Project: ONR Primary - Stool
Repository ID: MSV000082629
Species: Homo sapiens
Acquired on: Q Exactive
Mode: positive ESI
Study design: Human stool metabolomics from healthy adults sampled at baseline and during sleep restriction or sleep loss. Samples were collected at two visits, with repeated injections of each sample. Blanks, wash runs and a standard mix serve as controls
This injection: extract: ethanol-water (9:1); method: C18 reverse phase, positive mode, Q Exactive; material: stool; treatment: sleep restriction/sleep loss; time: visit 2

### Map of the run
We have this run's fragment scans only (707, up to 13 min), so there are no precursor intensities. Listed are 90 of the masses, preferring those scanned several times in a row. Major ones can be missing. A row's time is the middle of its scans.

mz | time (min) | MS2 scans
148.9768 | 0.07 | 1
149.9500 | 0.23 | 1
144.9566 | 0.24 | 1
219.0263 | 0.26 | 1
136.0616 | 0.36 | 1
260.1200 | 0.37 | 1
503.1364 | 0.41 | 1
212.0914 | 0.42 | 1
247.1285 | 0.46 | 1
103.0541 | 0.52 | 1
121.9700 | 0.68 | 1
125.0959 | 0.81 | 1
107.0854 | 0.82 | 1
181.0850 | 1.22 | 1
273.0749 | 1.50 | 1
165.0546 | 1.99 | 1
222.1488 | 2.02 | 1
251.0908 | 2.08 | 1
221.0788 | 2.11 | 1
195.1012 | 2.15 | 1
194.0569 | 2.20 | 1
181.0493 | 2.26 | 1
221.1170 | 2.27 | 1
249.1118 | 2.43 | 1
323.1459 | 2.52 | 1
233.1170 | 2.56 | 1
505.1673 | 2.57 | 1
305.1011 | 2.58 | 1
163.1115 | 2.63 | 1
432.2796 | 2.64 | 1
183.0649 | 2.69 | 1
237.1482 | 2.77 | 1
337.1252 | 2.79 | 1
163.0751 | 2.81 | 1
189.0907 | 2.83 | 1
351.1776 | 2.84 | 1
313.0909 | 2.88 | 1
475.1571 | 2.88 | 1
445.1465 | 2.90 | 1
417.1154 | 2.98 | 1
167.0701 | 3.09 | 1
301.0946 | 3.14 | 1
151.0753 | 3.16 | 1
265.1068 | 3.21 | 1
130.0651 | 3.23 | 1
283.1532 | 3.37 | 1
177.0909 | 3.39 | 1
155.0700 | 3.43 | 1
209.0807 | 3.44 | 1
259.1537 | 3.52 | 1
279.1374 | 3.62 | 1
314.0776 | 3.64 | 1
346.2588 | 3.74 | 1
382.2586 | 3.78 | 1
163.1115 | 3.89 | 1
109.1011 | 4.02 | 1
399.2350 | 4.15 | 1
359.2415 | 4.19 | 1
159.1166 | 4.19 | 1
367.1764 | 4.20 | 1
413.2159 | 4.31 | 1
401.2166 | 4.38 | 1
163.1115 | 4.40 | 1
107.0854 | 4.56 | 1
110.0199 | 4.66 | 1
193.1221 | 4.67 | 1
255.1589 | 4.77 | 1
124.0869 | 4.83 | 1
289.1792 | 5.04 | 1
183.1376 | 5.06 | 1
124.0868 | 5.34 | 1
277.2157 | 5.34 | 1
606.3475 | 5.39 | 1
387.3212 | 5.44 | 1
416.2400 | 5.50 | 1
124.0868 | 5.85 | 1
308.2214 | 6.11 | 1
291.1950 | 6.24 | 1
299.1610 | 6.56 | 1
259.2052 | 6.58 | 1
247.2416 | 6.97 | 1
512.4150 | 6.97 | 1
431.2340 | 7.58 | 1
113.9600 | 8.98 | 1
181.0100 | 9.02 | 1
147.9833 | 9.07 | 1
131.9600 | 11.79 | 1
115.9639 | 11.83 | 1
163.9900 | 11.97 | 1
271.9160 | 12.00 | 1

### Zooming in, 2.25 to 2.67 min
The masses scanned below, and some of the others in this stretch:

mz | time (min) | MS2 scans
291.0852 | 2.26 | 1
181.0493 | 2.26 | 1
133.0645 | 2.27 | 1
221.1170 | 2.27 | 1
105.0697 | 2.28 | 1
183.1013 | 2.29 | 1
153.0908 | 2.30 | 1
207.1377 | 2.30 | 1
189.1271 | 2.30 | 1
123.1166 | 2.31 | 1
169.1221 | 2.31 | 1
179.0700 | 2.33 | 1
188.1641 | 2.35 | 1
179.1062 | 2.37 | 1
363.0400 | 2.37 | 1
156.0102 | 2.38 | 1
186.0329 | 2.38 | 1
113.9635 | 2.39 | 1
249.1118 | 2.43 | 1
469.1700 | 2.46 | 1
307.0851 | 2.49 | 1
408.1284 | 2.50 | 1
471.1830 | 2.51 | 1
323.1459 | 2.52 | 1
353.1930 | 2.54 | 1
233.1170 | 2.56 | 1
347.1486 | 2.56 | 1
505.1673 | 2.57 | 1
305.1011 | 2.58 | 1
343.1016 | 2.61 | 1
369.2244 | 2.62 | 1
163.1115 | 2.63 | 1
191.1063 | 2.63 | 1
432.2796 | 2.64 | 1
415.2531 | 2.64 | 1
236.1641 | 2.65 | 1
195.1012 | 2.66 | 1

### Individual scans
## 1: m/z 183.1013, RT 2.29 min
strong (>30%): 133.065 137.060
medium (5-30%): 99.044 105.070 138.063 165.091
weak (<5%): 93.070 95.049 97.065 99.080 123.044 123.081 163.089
The ion is C10H15O3+. Likely class: Phenols.
Assigned peaks:
165.091 C10H13O2+ (loss of H2O)
137.060 C8H9O2+ (loss of C2H6O)
133.065 C9H9O+
105.070 C8H9+ (loss of C2H6O3)
99.044 C5H7O2+ (loss of C5H8O)

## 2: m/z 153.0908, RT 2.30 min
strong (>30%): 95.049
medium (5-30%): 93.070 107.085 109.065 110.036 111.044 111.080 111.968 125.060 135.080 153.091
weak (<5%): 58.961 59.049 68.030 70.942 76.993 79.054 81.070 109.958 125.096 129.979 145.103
The ion is C9H13O2+.
Assigned peaks:
153.091 C9H13O2+ precursor
135.080 C9H11O+ (loss of H2O)
125.060 C7H9O2+ (loss of C2H4)
111.080 C7H11O+ (loss of C2H2O)
111.044 C6H7O2+ (loss of C3H6)
109.065 C7H9O+ (loss of C2H4O)
107.085 C8H11+ (loss of CH2O2)
95.049 C6H7O+ (loss of C3H6O)
93.070 C7H9+ (loss of C2H4O2)

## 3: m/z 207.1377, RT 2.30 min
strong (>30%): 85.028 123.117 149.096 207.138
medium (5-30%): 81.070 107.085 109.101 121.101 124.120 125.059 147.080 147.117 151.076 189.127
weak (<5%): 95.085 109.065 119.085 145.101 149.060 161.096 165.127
The ion is C13H19O2+.
Assigned peaks:
207.138 C13H19O2+ precursor
189.127 C13H17O+ (loss of H2O)
151.076 C9H11O2+ (loss of C4H8)
149.096 C10H13O+ (loss of C3H6O)
147.117 C11H15+ (loss of C2H4O2)
147.080 C10H11O+ (loss of C3H8O)
125.059 C7H9O2+ (loss of C6H10)
123.117 C9H15+ (loss of C4H4O2)
121.101 C9H13+ (loss of C4H6O2)
109.101 C8H13+ (loss of C5H6O2)
107.085 C8H11+
85.028 C4H5O2+
81.070 C6H9+

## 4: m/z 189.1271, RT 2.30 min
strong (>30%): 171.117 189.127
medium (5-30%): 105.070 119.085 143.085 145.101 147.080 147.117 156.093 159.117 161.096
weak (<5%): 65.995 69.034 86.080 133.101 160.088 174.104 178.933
The ion is C13H17O+.
Assigned peaks:
189.127 C13H17O+ precursor
171.117 C13H15+ (loss of H2O)
161.096 C11H13O+ (loss of C2H4)
159.117 C12H15+ (loss of CH2O)
156.093 C12H12+•
147.117 C11H15+ (loss of C2H2O)
147.080 C10H11O+ (loss of C3H6)
145.101 C11H13+ (loss of C2H4O)
143.085 C11H11+ (loss of C2H6O)
133.101 C10H13+ (loss of C3H4O)
119.085 C9H11+ (loss of C4H6O)
105.070 C8H9+ (loss of C5H8O)

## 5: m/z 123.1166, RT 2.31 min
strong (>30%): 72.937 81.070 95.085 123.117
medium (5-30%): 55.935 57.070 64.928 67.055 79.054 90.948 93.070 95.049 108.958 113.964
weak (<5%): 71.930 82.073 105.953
The ion is C9H15+. This scan alone may not settle the call.
Assigned peaks:
123.117 C9H15+ precursor
95.085 C7H11+ (loss of C2H4)
93.070 C7H9+ (loss of C2H6)
81.070 C6H9+ (loss of C3H6)
79.054 C6H7+ (loss of C3H8)
67.055 C5H7+ (loss of C4H8)
57.070 C4H9+ (loss of C5H6)

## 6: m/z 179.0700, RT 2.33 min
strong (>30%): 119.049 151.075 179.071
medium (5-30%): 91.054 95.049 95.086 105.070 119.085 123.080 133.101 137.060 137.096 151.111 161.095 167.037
The ion is C10H11O3+.
Assigned peaks:
179.071 C10H11O3+ precursor
151.075 C9H11O2+ (loss of CO)
137.060 C8H9O2+ (loss of C2H2O)
123.080 C8H11O+ (loss of C2O2)
119.049 C8H7O+ (loss of C2H4O2)
105.070 C8H9+ (loss of C2H2O3)
95.086 C7H11+ (loss of C3O3)
95.049 C6H7O+ (loss of C4H4O2)
91.054 C7H7+ (loss of C3H4O3)

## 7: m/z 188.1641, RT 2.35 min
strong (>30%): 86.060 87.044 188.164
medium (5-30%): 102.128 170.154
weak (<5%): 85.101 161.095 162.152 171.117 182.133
Ion C10H22NO2+, likely [M+H]+ of C10H21NO2; structure open. Likely class: Carboxylic acids and derivatives.
Assigned peaks:
188.164 C10H22NO2+ precursor
170.154 C10H20NO+ (loss of H2O)
102.128 C6H16N+ (loss of C4H6O2)
87.044 C4H7O2+
86.060 C4H8NO+
85.101 C6H13+
Candidates for C10H21NO2 [M+H]+, with the chance of each:
4-(hexylamino)butanoic acid, CCCCCCNCCCC(=O)O, p=0.48
other, p=0.52

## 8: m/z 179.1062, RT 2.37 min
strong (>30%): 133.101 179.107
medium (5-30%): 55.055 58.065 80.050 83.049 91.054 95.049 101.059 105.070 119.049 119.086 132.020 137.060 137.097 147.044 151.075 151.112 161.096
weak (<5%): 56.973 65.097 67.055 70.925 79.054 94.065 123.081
The ion is C11H15O2+.
Assigned peaks:
179.107 C11H15O2+ precursor
161.096 C11H13O+ (loss of H2O)
151.112 C10H15O+ (loss of CO)
151.075 C9H11O2+ (loss of C2H4)
137.097 C9H13O+ (loss of C2H2O)
137.060 C8H9O2+ (loss of C3H6)
133.101 C10H13+ (loss of CH2O2)
123.081 C8H11O+ (loss of C3H4O)
119.086 C9H11+ (loss of C2H4O2)
119.049 C8H7O+ (loss of C3H8O)
105.070 C8H9+ (loss of C3H6O2)
101.059 C5H9O2+ (loss of C6H6)
95.049 C6H7O+ (loss of C5H8O)
91.054 C7H7+ (loss of C4H8O2)
83.049 C5H7O+ (loss of C6H8O)
79.054 C6H7+
55.055 C4H7+

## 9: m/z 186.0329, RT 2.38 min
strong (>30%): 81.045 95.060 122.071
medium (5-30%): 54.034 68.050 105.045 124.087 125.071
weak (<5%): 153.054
The ion is C6H8N3O2S+.
Assigned peaks:
122.071 C6H8N3+ (loss of O2S)
105.045 C6H5N2+ (loss of H3NO2S)
95.060 C5H7N2+ (loss of CHNO2S)
81.045 C4H5N2+
68.050 C4H6N+
54.034 C3H4N+

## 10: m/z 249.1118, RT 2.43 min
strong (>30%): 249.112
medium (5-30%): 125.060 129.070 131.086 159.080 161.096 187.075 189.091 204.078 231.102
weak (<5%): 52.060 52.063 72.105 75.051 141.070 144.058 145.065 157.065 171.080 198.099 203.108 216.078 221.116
The ion is C14H17O4+.
Assigned peaks:
249.112 C14H17O4+ precursor
231.102 C14H15O3+ (loss of H2O)
221.116 C13H17O3+ (loss of CO)
216.078 C13H12O3+•
204.078 C12H12O3+•
189.091 C12H13O2+ (loss of C2H4O2)
187.075 C12H11O2+ (loss of C2H6O2)
171.080 C12H11O+ (loss of C2H6O3)
161.096 C11H13O+ (loss of C3H4O3)
159.080 C11H11O+ (loss of C3H6O3)
157.065 C11H9O+ (loss of C3H8O3)
145.065 C10H9O+
144.058 C10H8O+•
141.070 C11H9+
131.086 C10H11+
129.070 C10H9+
125.060 C7H9O2+

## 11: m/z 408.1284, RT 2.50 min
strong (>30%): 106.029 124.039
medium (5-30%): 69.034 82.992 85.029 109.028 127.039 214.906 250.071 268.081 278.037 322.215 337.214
Ion C19H22NO9+, likely [M+H]+ of C19H21NO9; structure open. Likely class: Organooxygen compounds.
Assigned peaks:
268.081 C12H14NO6+
250.071 C12H12NO5+
127.039 C6H7O3+
124.039 C6H6NO2+
109.028 C6H5O2+
106.029 C6H4NO+
85.029 C4H5O2+
69.034 C4H5O+
Candidates for C19H21NO9 [M+H]+, with the chance of each:
COc1cc(O)ccc1OC1OC(COC(=O)c2cccnc2)C(O)C(O)C1O (in silico), p=0.10
COc1cc(OC2OC(COC(=O)c3cccnc3)C(O)C(O)C2O)ccc1O (in silico), p=0.04
other, p=0.86

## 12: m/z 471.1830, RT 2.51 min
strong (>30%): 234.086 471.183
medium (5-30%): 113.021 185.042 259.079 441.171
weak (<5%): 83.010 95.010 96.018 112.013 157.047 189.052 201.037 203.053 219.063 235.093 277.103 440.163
Ion C20H32NaO11+, likely [M+Na]+ of C20H32O11; structure open. Likely class: Benzene and substituted derivatives.
Assigned peaks:
471.183 C20H32NaO11+ precursor
259.079 C9H16NaO7+
235.093 C11H16NaO4+
234.086 C11H15NaO4+•
219.063 C10H12NaO4+
203.053 C6H12NaO6+
201.037 C6H10NaO6+
185.042 C6H10NaO5+
157.047 C5H10NaO4+
113.021 C3H6NaO3+
95.010 C3H4NaO2+
83.010 C2H4NaO2+
Candidates for C20H32O11 [M+Na]+, with the chance of each:
COc1cc(CCCO)cc(OC)c1OC(CO)COC1OC(CO)C(O)C(O)C1O (in silico), p=0.19
COc1cc(OC(CO)COC2OC(CO)C(O)C(O)C2O)c(OC)cc1CCCO, p=0.13
other, p=0.68

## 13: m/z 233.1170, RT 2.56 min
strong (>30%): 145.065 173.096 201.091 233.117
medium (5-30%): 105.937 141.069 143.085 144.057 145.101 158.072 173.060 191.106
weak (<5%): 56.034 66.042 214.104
The ion is C14H17O3+.
Assigned peaks:
233.117 C14H17O3+ precursor
201.091 C13H13O2+ (loss of CH4O)
191.106 C12H15O2+ (loss of C2H2O)
173.096 C12H13O+ (loss of C2H4O2)
173.060 C11H9O2+ (loss of C3H8O)
158.072 C11H10O+•
145.101 C11H13+ (loss of C3H4O3)
145.065 C10H9O+ (loss of C4H8O2)
144.057 C10H8O+•
143.085 C11H11+ (loss of C3H6O3)
141.069 C11H9+ (loss of C3H8O3)

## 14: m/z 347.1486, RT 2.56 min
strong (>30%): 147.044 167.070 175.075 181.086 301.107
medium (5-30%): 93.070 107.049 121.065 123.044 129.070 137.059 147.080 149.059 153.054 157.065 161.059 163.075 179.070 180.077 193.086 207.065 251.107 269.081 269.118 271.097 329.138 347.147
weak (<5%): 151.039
The ion is C19H23O6+.
Assigned peaks:
347.147 C19H23O6+ precursor
329.138 C19H21O5+ (loss of H2O)
301.107 C17H17O5+ (loss of C2H6O)
269.118 C17H17O3+ (loss of C2H6O3)
269.081 C16H13O4+
251.107 C17H15O2+
207.065 C11H11O4+
193.086 C11H13O3+
181.086 C10H13O3+
180.077 C10H12O3+•
179.070 C10H11O3+
175.075 C11H11O2+
167.070 C9H11O3+
163.075 C10H11O2+
161.059 C10H9O2+
157.065 C11H9O+
153.054 C8H9O3+
151.039 C8H7O3+
149.059 C9H9O2+
147.080 C10H11O+
147.044 C9H7O2+
137.059 C8H9O2+
129.070 C10H9+
123.044 C7H7O2+
121.065 C8H9O+
107.049 C7H7O+
93.070 C7H9+

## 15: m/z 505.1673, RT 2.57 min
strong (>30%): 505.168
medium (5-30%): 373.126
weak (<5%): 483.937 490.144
Best ion formula, uncertain: C23H30NaO11+.
Assigned peaks:
505.168 C23H30NaO11+ precursor
490.144 C22H27NaO11+•
373.126 C18H22NaO7+

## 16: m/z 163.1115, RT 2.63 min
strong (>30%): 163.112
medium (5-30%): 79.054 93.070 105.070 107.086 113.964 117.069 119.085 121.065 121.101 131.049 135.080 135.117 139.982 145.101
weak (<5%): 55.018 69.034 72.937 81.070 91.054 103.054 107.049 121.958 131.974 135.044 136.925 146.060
The ion is C11H15O+.
Assigned peaks:
163.112 C11H15O+ precursor
145.101 C11H13+ (loss of H2O)
135.117 C10H15+ (loss of CO)
135.080 C9H11O+ (loss of C2H4)
121.101 C9H13+ (loss of C2H2O)
121.065 C8H9O+ (loss of C3H6)
119.085 C9H11+ (loss of C2H4O)
117.069 C9H9+ (loss of C2H6O)
107.086 C8H11+ (loss of C3H4O)
107.049 C7H7O+ (loss of C4H8)
105.070 C8H9+ (loss of C3H6O)
103.054 C8H7+ (loss of C3H8O)
93.070 C7H9+ (loss of C4H6O)
91.054 C7H7+ (loss of C4H8O)
81.070 C6H9+ (loss of C5H6O)
79.054 C6H7+ (loss of C5H8O)
69.034 C4H5O+ (loss of C7H10)
55.018 C3H3O+
Candidates for C11H16O2 [M+H-H2O]+, with the chance of each:
Dihydroactinidiolide, CC1(C)CCCC2(C)OC(=O)C=C12, p=0.23
other, p=0.77

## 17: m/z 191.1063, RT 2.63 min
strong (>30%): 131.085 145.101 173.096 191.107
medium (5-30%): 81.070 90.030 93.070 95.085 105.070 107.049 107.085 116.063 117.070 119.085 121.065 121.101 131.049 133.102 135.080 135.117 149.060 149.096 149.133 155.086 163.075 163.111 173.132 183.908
The ion is C12H15O2+.
Assigned peaks:
191.107 C12H15O2+ precursor
173.096 C12H13O+ (loss of H2O)
163.111 C11H15O+ (loss of CO)
163.075 C10H11O2+ (loss of C2H4)
155.086 C12H11+ (loss of 2 H2O)
149.096 C10H13O+ (loss of C2H2O)
149.060 C9H9O2+ (loss of C3H6)
145.101 C11H13+ (loss of CH2O2)
135.117 C10H15+ (loss of C2O2)
135.080 C9H11O+ (loss of C3H4O)
133.102 C10H13+ (loss of C2H2O2)
131.085 C10H11+ (loss of C2H4O2)
131.049 C9H7O+ (loss of C3H8O)
121.101 C9H13+ (loss of C3H2O2)
121.065 C8H9O+ (loss of C4H6O)
119.085 C9H11+ (loss of C3H4O2)
117.070 C9H9+ (loss of C3H6O2)
116.063 C9H8+•
107.085 C8H11+ (loss of C4H4O2)
107.049 C7H7O+ (loss of C5H8O)
105.070 C8H9+ (loss of C4H6O2)
95.085 C7H11+ (loss of C5H4O2)
93.070 C7H9+ (loss of C5H6O2)
81.070 C6H9+

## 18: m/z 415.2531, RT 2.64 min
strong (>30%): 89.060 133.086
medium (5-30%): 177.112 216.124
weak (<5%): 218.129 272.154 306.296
[M+H]+ of C18H38O10: Nonaethylene glycol, OCCOCCOCCOCCOCCOCCOCCOCCOCCO. Likely class: Organooxygen compounds.
Assigned peaks:
177.112 C8H17O4+ from *CCOCCOCCOCCO
133.086 C6H13O3+ from *CCOCCOCCO
89.060 C4H9O2+ from *CCOCCO
Candidates for C18H38O10 [M+H]+, with the chance of each:
Nonaethylene glycol, OCCOCCOCCOCCOCCOCCOCCOCCOCCO, p=0.91
other, p=0.09

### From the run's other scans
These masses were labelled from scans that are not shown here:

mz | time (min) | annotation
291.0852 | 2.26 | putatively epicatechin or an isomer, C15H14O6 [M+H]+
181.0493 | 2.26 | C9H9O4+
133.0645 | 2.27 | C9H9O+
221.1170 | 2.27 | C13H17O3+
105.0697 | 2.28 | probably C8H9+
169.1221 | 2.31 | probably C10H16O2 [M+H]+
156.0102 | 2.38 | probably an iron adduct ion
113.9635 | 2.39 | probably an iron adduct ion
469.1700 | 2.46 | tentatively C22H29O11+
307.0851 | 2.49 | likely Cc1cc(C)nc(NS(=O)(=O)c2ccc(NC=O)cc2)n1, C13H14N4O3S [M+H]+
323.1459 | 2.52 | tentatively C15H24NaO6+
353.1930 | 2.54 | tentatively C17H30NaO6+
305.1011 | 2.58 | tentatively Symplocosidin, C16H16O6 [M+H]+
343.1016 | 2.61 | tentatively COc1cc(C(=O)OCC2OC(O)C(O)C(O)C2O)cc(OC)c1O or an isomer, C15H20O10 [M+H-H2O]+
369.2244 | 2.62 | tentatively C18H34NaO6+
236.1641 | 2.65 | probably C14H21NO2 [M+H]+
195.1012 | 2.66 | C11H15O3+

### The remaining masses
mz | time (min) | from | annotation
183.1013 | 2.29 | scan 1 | C10H15O3+
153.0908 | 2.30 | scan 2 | C9H13O2+
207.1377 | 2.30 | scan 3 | C13H19O2+
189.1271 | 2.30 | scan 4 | C13H17O+
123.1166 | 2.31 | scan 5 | probably C9H15+
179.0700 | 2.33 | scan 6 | C10H11O3+
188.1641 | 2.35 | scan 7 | probably C10H21NO2 [M+H]+
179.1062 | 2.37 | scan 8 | C11H15O2+
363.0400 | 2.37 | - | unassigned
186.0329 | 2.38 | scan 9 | C6H8N3O2S+
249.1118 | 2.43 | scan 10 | C14H17O4+
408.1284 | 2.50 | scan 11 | probably C19H21NO9 [M+H]+
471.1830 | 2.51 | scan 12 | probably C20H32O11 [M+Na]+
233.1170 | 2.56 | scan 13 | C14H17O3+
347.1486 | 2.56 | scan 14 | C19H23O6+
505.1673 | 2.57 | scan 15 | tentatively C23H30NaO11+
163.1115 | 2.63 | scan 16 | C11H15O+
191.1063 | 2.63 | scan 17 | C12H15O2+
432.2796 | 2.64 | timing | probably [M+NH4]+ of the molecule that gives 415.2531 (Nonaethylene glycol), usually a lab contaminant
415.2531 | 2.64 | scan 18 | Nonaethylene glycol, C18H38O10 [M+H]+, usually a lab contaminant

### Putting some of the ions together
- At 2.64 min, 2 masses probably come from one molecule, Nonaethylene glycol (C18H38O10), usually a lab contaminant: 415.2531 [M+H]+ and 432.2796 [M+NH4]+.